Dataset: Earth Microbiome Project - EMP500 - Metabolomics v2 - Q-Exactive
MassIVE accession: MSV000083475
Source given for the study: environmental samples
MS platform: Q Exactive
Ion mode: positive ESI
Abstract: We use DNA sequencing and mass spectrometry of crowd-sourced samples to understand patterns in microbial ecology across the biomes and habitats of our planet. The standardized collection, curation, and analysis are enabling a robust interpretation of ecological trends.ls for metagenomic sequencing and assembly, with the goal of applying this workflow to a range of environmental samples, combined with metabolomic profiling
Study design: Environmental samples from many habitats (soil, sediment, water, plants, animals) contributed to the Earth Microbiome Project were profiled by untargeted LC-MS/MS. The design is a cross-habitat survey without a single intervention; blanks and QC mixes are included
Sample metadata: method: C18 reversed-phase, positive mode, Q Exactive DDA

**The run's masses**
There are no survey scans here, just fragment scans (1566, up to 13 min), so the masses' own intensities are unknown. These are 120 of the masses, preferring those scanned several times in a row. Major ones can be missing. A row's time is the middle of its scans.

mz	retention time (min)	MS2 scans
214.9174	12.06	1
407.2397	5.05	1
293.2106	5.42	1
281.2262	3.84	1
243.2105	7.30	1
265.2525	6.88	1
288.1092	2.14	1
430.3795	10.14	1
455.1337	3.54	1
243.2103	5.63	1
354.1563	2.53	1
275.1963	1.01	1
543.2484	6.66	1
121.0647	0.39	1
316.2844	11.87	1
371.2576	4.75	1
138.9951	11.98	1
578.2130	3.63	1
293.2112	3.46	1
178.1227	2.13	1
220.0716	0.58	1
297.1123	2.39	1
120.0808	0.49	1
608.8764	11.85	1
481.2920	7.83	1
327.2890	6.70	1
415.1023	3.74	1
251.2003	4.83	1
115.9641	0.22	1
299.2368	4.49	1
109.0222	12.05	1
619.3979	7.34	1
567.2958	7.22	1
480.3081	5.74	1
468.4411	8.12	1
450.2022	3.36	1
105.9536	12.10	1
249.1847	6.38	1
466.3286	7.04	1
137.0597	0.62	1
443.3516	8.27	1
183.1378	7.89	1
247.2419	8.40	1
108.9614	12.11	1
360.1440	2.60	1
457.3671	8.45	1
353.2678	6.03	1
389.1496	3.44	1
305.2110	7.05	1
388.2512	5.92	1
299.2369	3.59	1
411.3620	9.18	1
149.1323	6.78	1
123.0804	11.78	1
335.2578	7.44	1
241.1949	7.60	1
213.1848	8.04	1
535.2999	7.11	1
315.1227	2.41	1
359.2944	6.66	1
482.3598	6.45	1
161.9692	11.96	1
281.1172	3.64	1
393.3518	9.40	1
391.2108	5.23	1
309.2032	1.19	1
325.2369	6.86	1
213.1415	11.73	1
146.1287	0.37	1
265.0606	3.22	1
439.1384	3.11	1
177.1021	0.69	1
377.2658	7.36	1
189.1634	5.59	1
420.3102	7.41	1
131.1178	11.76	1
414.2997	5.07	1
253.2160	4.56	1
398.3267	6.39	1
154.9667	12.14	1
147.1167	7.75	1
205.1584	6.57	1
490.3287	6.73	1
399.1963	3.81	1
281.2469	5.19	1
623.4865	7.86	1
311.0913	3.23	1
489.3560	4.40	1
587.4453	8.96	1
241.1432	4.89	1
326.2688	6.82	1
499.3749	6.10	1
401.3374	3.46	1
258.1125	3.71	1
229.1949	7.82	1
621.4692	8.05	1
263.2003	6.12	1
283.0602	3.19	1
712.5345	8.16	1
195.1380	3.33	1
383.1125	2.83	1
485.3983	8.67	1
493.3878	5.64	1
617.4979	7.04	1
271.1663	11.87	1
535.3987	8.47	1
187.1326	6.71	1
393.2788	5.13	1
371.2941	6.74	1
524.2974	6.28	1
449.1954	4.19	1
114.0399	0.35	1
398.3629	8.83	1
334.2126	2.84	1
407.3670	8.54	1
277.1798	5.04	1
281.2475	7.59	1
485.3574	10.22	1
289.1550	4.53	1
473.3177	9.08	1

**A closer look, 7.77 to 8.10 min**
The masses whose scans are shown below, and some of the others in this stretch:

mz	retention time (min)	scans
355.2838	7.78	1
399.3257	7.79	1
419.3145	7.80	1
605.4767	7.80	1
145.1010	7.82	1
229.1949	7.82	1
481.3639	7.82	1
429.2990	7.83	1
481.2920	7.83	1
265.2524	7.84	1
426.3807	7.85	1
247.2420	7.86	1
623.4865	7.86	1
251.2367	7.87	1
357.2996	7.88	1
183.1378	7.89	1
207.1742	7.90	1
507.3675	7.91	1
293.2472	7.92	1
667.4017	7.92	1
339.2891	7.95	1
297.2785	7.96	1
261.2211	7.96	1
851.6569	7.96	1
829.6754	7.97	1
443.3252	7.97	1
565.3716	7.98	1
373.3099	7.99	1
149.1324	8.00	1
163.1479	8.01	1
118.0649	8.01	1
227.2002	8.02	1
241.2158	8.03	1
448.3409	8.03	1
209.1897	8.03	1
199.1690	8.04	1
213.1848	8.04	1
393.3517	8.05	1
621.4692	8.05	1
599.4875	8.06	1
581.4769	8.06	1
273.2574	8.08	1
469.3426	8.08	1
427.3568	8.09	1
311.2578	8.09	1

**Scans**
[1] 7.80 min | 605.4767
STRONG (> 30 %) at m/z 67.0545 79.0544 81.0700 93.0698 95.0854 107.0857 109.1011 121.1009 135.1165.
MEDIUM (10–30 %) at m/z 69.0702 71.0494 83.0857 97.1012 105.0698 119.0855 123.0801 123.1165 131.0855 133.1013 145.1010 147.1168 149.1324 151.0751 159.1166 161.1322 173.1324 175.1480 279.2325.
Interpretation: Ion formula probably C37H65O6+.
Peaks:
- 279.2325 C18H31O2+
- 175.1480 C13H19+
- 173.1324 C13H17+
- 161.1322 C12H17+
- 159.1166 C12H15+
- 151.0751 C9H11O2+
- 145.1010 C11H13+
- 131.0855 C10H11+
- 123.0801 C8H11O+
- 119.0855 C9H11+
- 109.1011 C8H13+
- 107.0857 C8H11+
- 105.0698 C8H9+
- 97.1012 C7H13+
- 95.0854 C7H11+
- 93.0698 C7H9+
- 83.0857 C6H11+
- 81.0700 C6H9+
- 79.0544 C6H7+
- 71.0494 C4H7O+
- 69.0702 C5H9+
- 67.0545 C5H7+

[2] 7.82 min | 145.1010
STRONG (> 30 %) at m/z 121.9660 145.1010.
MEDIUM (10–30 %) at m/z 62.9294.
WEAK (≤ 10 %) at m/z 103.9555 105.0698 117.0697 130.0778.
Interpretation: Composition C11H13+; not identified further. A better scan would help confirm this. Much of the strong signal is not assigned to this ion.

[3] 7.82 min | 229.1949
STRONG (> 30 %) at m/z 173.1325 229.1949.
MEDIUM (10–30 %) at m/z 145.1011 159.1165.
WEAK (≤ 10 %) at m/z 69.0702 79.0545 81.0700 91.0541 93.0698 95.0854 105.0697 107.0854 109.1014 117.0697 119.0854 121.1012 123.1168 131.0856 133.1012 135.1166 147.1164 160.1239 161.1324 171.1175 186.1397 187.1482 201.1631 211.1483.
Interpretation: Composition C17H25+; not identified further.
Peaks:
- 229.1949 C17H25+ precursor
- 201.1631 C15H21+ (C2H4 lost)
- 187.1482 C14H19+ (C3H6 lost)
- 186.1397 C14H18+•
- 173.1325 C13H17+ (C4H8 lost)
- 171.1175 C13H15+ (C4H10 lost)
- 161.1324 C12H17+ (C5H8 lost)
- 159.1165 C12H15+ (C5H10 lost)
- 145.1011 C11H13+ (C6H12 lost)
- 131.0856 C10H11+ (C7H14 lost)
- 119.0854 C9H11+ (C8H14 lost)
- 117.0697 C9H9+ (C8H16 lost)
- 109.1014 C8H13+ (C9H12 lost)
- 107.0854 C8H11+ (C9H14 lost)
- 105.0697 C8H9+ (C9H16 lost)
- 95.0854 C7H11+ (C10H14 lost)
- 93.0698 C7H9+ (C10H16 lost)
- 91.0541 C7H7+ (C10H18 lost)
- 81.0700 C6H9+ (C11H16 lost)
- 79.0545 C6H7+ (C11H18 lost)
- 69.0702 C5H9+ (C12H16 lost)

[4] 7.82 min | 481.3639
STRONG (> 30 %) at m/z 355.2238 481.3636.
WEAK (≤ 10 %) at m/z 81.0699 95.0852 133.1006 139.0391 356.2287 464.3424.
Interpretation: Low-mass fragments fit 95.0852 C7H11+. Tentative formulas, best first: C25H54O6P+ 0.33; C30H50NaO3+ 0.15. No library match.

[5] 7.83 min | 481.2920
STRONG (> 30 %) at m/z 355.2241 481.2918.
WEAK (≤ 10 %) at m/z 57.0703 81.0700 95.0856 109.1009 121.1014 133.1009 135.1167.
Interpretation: C28H42NaO5+; most likely C28H42O5 as [M+Na]+. No structure assigned.
Peaks:
- 481.2918 C28H42NaO5+ precursor
- 355.2241 C21H32NaO3+ (C7H10O2 lost)
- 109.1009 C8H13+
- 95.0856 C7H11+
- 81.0700 C6H9+
- 57.0703 C4H9+

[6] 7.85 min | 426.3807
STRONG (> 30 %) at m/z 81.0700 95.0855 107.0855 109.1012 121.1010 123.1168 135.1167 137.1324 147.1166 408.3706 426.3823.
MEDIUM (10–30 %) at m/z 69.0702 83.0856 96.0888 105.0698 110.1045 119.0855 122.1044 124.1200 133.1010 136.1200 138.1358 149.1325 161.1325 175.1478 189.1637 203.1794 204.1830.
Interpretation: Ion formula probably C30H49O+. What was isolated is the M+1 isotope of that ion.

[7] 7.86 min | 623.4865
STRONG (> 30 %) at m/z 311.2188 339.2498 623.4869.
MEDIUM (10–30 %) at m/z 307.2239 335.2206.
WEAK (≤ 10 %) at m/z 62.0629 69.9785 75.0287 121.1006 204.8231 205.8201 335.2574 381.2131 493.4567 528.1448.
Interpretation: Tentative formulas, best first: C35H68NaO7+ 0.08. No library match.

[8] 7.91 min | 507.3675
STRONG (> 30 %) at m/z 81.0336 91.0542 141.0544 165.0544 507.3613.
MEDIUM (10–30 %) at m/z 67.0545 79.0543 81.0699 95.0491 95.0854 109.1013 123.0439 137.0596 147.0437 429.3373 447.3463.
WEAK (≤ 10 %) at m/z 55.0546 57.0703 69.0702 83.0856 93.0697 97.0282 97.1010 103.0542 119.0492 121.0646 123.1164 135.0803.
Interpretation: Composition C30H51O6+; not identified further.
Peaks:
- 447.3463 C28H47O4+ (C2H4O2 lost)
- 429.3373 C28H45O3+ (C2H6O3 lost)
- 165.0544 C9H9O3+
- 147.0437 C9H7O2+
- 141.0544 C7H9O3+
- 137.0596 C8H9O2+
- 135.0803 C9H11O+
- 123.0439 C7H7O2+
- 121.0646 C8H9O+
- 119.0492 C8H7O+
- 109.1013 C8H13+
- 103.0542 C8H7+
- 97.1010 C7H13+
- 97.0282 C5H5O2+
- 95.0854 C7H11+
- 95.0491 C6H7O+
- 93.0697 C7H9+
- 91.0542 C7H7+
- 83.0856 C6H11+
- 81.0699 C6H9+
- 81.0336 C5H5O+
- 79.0543 C6H7+
- 69.0702 C5H9+
- 67.0545 C5H7+
- 57.0703 C4H9+
- 55.0546 C4H7+

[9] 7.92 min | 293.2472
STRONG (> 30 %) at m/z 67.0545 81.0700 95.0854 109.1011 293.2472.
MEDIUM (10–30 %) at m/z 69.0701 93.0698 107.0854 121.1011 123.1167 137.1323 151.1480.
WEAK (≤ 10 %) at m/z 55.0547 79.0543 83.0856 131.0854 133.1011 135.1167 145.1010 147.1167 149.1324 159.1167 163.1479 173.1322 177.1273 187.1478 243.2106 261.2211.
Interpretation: A weak lead: FA 18:3 methyl ester, C19H32O2, [M+H]+.
Peaks:
- 293.2472 C19H33O2+ precursor
- 261.2211 C18H29O+ (CH4O lost)
- 243.2106 C18H27+
- 177.1273 C12H17O+ (C7H16O lost)
- 163.1479 C12H19+ (C7H14O2 lost)
- 159.1167 C12H15+
- 151.1480 C11H19+ (C8H14O2 lost)
- 145.1010 C11H13+
- 137.1323 C10H17+ (C9H16O2 lost)
- 131.0854 C10H11+
- 109.1011 C8H13+ (C11H20O2 lost)
- 107.0854 C8H11+ (C11H22O2 lost)
- 95.0854 C7H11+ (C12H22O2 lost)
- 93.0698 C7H9+
- 83.0856 C6H11+
- 81.0700 C6H9+
- 79.0543 C6H7+
- 69.0701 C5H9+
- 67.0545 C5H7+
- 55.0547 C4H7+

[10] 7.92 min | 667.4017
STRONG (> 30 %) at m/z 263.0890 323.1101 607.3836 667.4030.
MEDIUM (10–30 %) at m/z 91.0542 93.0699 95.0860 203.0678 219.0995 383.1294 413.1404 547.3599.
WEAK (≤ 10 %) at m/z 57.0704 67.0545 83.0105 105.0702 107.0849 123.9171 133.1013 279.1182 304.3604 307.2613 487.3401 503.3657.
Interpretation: Neutral losses: C6H12O6 to 487.3401. Low-mass fragments fit 107.0849 C8H11+, 105.0702 C8H9+, 95.0860 C7H11+, 93.0699 C7H9+, 91.0542 C7H7+, 67.0545 C5H7+. Often a marker: 91.0542 (benzyl or tropylium); isomers are possible. No confident formula. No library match.

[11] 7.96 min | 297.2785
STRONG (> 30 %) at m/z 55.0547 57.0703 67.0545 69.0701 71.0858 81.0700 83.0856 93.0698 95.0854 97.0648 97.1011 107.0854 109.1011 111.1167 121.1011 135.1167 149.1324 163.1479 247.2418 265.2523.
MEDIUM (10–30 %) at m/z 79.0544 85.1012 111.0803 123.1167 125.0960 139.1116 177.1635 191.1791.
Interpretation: A weak lead: FA 18:1 methyl ester, C19H36O2, [M+H]+.
Peaks:
- 265.2523 C18H33O+ (CH4O lost)
- 247.2418 C18H31+
- 163.1479 C12H19+
- 139.1116 C9H15O+ (C10H22O lost)
- 125.0960 C8H13O+ (C11H24O lost)
- 111.1167 C8H15+ (C11H22O2 lost)
- 111.0803 C7H11O+ (C12H26O lost)
- 109.1011 C8H13+ (C11H24O2 lost)
- 107.0854 C8H11+
- 97.1011 C7H13+
- 97.0648 C6H9O+
- 95.0854 C7H11+
- 93.0698 C7H9+
- 85.1012 C6H13+
- 83.0856 C6H11+
- 81.0700 C6H9+
- 79.0544 C6H7+
- 71.0858 C5H11+
- 69.0701 C5H9+
- 67.0545 C5H7+
- 57.0703 C4H9+
- 55.0547 C4H7+

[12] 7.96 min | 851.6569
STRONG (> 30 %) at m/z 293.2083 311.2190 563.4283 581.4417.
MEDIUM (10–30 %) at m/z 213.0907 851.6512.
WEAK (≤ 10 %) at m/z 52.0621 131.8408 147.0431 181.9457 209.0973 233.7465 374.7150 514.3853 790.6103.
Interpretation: Ion formula probably C48H92NaO10+. Another ion of the same compound would help confirm this.
Peaks:
- 851.6512 C48H92NaO10+ precursor
- 581.4417 C34H61O7+
- 563.4283 C32H60NaO6+
- 311.2190 C16H32NaO4+
- 293.2083 C16H30NaO3+
- 213.0907 C14H13O2+
- 147.0431 C9H7O2+

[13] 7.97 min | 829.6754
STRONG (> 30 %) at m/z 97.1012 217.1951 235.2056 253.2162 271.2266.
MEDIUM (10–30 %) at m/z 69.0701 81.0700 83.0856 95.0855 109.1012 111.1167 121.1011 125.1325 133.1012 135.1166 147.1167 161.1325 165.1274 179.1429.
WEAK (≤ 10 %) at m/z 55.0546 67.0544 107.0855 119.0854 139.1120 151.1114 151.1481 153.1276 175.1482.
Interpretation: Low-mass fragments fit 165.1274 C11H17O+, 161.1325 C12H17+, 153.1276 C10H17O+, 151.1481 C11H19+, 151.1114 C10H15O+, 139.1120 C9H15O+, 125.1325 C9H17+, 119.0854 C9H11+, 111.1167 C8H15+, 109.1012 C8H13+, 107.0855 C8H11+, 97.1012 C7H13+, 95.0855 C7H11+, 83.0856 C6H11+, 81.0700 C6H9+, 69.0701 C5H9+, 67.0544 C5H7+, 55.0546 C4H7+. No confident formula. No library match.

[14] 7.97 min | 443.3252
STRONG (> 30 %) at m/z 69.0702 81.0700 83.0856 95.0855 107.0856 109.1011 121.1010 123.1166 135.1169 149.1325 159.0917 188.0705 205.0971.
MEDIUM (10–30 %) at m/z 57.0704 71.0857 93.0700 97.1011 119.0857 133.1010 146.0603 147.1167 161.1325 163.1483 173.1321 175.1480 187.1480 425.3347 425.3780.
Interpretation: [M+H]+ of C27H42N2O3; a weak lead is C16:0 N-Acyl Tryptophan, CCCCCCCCCCCCCCCC(=O)NC(Cc1c[nH]c2ccccc12)C(=O)O or something close to it. Likely class: Carboxylic acids and derivatives. A better scan would help confirm this.
Peaks:
- 205.0971 C11H13N2O2+
- 188.0705 C11H10NO2+
- 187.1480 C14H19+
- 175.1480 C13H19+
- 173.1321 C13H17+
- 163.1483 C12H19+
- 161.1325 C12H17+
- 159.0917 C10H11N2+
- 146.0603 C9H8NO+
- 119.0857 C9H11+
- 109.1011 C8H13+
- 107.0856 C8H11+
- 97.1011 C7H13+
- 95.0855 C7H11+
- 93.0700 C7H9+
- 83.0856 C6H11+
- 81.0700 C6H9+
- 71.0857 C5H11+
- 69.0702 C5H9+
- 57.0704 C4H9+

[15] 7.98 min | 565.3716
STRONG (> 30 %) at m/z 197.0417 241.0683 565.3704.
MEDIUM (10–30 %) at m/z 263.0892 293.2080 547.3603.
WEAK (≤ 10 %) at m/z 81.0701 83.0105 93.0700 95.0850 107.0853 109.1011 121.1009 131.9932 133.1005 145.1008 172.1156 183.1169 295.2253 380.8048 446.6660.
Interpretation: C30H54NaO8+; most likely C30H54O8 as [M+Na]+. No structure assigned. A better scan would help confirm this.
Peaks:
- 565.3704 C30H54NaO8+ precursor
- 547.3603 C30H52NaO7+ (H2O lost)
- 293.2080 C16H30NaO3+
- 263.0892 C12H16NaO5+
- 241.0683 C9H14NaO6+
- 197.0417 C7H10NaO5+
- 183.1169 C14H15+
- 145.1008 C11H13+
- 109.1011 C8H13+
- 107.0853 C8H11+
- 95.0850 C7H11+
- 93.0700 C7H9+
- 83.0105 C2H4NaO2+
- 81.0701 C6H9+

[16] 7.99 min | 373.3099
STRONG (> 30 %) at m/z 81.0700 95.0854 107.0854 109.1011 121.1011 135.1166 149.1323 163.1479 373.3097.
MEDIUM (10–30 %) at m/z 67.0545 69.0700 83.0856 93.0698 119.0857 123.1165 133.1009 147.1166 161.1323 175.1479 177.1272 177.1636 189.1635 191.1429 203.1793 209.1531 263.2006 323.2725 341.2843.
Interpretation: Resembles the [M+H-H2O]+ spectrum of Lithocholic acid (CC(CCC(=O)O)C1CCC2C3CCC4CC(O)CCC4(C)C3CCC12C, m/z 359.2945); the precursor differs by +CH2. 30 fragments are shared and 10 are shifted. Ion formula C25H41O2+. Reads as one more CH2 (methylated form or homolog).
Peaks:
- 373.3097 C25H41O2+ precursor
- 323.2725 C24H35+
- 263.2006 C17H27O2+ (C8H14 lost)
- 209.1531 C13H21O2+ (C12H20 lost)
- 203.1793 C15H23+ (C10H18O2 lost)
- 191.1429 C13H19O+ (C12H22O lost)
- 189.1635 C14H21+ (C11H20O2 lost)
- 177.1636 C13H21+ (C12H20O2 lost)
- 177.1272 C12H17O+ (C13H24O lost)
- 175.1479 C13H19+ (C12H22O2 lost)
- 163.1479 C12H19+
- 161.1323 C12H17+
- 119.0857 C9H11+
- 109.1011 C8H13+
- 107.0854 C8H11+
- 95.0854 C7H11+
- 93.0698 C7H9+
- 83.0856 C6H11+
- 81.0700 C6H9+
- 69.0700 C5H9+
- 67.0545 C5H7+

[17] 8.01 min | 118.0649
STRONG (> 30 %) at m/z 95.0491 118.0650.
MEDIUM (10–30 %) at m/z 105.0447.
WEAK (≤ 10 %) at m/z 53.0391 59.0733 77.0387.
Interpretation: Ion formula probably C8H8N+.

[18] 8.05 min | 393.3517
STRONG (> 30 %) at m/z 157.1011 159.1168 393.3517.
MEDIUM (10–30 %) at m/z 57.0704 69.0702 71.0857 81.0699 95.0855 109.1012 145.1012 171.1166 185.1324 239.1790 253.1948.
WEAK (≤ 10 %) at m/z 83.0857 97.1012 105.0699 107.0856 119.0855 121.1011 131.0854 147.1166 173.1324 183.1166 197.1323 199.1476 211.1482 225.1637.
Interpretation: Ion formula probably C29H45+. A better scan would help confirm this.
Peaks:
- 393.3517 C29H45+ precursor
- 253.1948 C19H25+ (C10H20 lost)
- 239.1790 C18H23+ (C11H22 lost)
- 225.1637 C17H21+ (C12H24 lost)
- 211.1482 C16H19+ (C13H26 lost)
- 199.1476 C15H19+ (C14H26 lost)
- 197.1323 C15H17+ (C14H28 lost)
- 185.1324 C14H17+
- 183.1166 C14H15+
- 173.1324 C13H17+
- 171.1166 C13H15+
- 159.1168 C12H15+
- 157.1011 C12H13+
- 145.1012 C11H13+
- 131.0854 C10H11+
- 119.0855 C9H11+
- 109.1012 C8H13+
- 107.0856 C8H11+
- 105.0699 C8H9+
- 97.1012 C7H13+
- 95.0855 C7H11+
- 83.0857 C6H11+
- 81.0699 C6H9+
- 71.0857 C5H11+
- 69.0702 C5H9+
- 57.0704 C4H9+

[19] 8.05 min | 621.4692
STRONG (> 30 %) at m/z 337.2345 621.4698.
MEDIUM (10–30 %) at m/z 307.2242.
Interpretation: Ion formula probably C35H66NaO7+.
Peaks:
- 621.4698 C35H66NaO7+ precursor
- 337.2345 C18H34NaO4+
- 307.2242 C17H32NaO3+

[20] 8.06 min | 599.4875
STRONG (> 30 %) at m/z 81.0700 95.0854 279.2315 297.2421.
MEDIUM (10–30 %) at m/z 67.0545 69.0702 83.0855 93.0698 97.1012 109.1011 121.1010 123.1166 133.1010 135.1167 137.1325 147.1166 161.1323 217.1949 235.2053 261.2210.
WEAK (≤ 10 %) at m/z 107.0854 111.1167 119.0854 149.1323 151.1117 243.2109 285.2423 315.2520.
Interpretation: Ion formula probably C35H67O7+.
Peaks:
- 315.2520 C18H35O4+
- 297.2421 C18H33O3+
- 285.2423 C17H33O3+
- 279.2315 C18H31O2+
- 261.2210 C18H29O+
- 243.2109 C18H27+
- 235.2053 C16H27O+
- 217.1949 C16H25+
- 161.1323 C12H17+
- 151.1117 C10H15O+
- 137.1325 C10H17+
- 119.0854 C9H11+
- 111.1167 C8H15+
- 109.1011 C8H13+
- 107.0854 C8H11+
- 97.1012 C7H13+
- 95.0854 C7H11+
- 93.0698 C7H9+
- 83.0855 C6H11+
- 81.0700 C6H9+
- 69.0702 C5H9+
- 67.0545 C5H7+

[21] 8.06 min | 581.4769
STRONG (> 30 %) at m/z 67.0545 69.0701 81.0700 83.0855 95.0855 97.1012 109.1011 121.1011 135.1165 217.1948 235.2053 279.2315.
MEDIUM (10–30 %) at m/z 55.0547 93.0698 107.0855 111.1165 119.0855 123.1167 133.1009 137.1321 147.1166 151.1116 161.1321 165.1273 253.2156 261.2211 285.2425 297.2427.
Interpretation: Composition C35H65O6+; not identified further. Another ion of the same compound would help confirm this.
Peaks:
- 297.2427 C18H33O3+
- 285.2425 C17H33O3+
- 279.2315 C18H31O2+
- 261.2211 C18H29O+
- 253.2156 C16H29O2+
- 235.2053 C16H27O+
- 217.1948 C16H25+
- 165.1273 C11H17O+
- 161.1321 C12H17+
- 151.1116 C10H15O+
- 137.1321 C10H17+
- 119.0855 C9H11+
- 111.1165 C8H15+
- 109.1011 C8H13+
- 107.0855 C8H11+
- 97.1012 C7H13+
- 95.0855 C7H11+
- 93.0698 C7H9+
- 83.0855 C6H11+
- 81.0700 C6H9+
- 69.0701 C5H9+
- 67.0545 C5H7+
- 55.0547 C4H7+

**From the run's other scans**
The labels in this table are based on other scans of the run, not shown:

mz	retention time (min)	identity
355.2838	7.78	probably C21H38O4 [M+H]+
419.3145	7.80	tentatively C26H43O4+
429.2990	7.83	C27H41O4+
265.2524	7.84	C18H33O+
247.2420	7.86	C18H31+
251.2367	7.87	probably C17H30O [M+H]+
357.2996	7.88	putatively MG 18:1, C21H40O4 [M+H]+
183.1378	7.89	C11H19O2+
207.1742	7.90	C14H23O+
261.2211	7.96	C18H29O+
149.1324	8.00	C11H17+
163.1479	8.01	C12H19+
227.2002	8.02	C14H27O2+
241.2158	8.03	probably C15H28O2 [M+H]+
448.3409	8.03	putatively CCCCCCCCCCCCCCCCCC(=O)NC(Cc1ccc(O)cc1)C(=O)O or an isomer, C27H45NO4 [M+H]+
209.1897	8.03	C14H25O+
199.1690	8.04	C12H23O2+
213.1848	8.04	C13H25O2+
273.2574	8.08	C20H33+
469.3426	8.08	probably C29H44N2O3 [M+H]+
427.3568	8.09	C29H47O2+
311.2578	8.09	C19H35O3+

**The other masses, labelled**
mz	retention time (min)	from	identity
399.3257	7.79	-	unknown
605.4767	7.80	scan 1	tentatively C37H65O6+
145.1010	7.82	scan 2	probably C11H13+ (the spectrum may be mixed)
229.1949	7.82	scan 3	C17H25+
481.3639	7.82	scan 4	unknown
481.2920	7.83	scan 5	probably C28H42O5 [M+Na]+
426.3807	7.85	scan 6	perhaps an isotope peak of C30H49O+
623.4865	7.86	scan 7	unknown
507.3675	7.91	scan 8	C30H51O6+
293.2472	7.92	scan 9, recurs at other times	tentatively FA 18:3 methyl ester, C19H32O2 [M+H]+ (perhaps background, or a peak's tail)
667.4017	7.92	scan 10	unknown
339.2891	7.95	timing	probably [M+H-H2O]+ of the molecule that gives 357.2996 (putatively MG 18:1)
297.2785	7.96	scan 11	tentatively FA 18:1 methyl ester, C19H36O2 [M+H]+
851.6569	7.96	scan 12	tentatively C48H92NaO10+
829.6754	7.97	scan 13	unknown
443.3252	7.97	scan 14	tentatively C16:0 N-Acyl Tryptophan or an isomer, C27H42N2O3 [M+H]+
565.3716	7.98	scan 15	probably C30H54O8 [M+Na]+
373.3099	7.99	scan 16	C25H41O2+
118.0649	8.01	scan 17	tentatively C8H8N+
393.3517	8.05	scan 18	tentatively C29H45+
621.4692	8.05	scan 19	tentatively C35H66NaO7+
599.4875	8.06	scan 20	tentatively C35H67O7+
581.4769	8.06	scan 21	probably C35H65O6+

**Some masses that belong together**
- At 7.88 min, 2 masses probably come from one molecule, putatively MG 18:1 (C21H40O4): 357.2996 [M+H]+ and 339.2891 [M+H-H2O]+.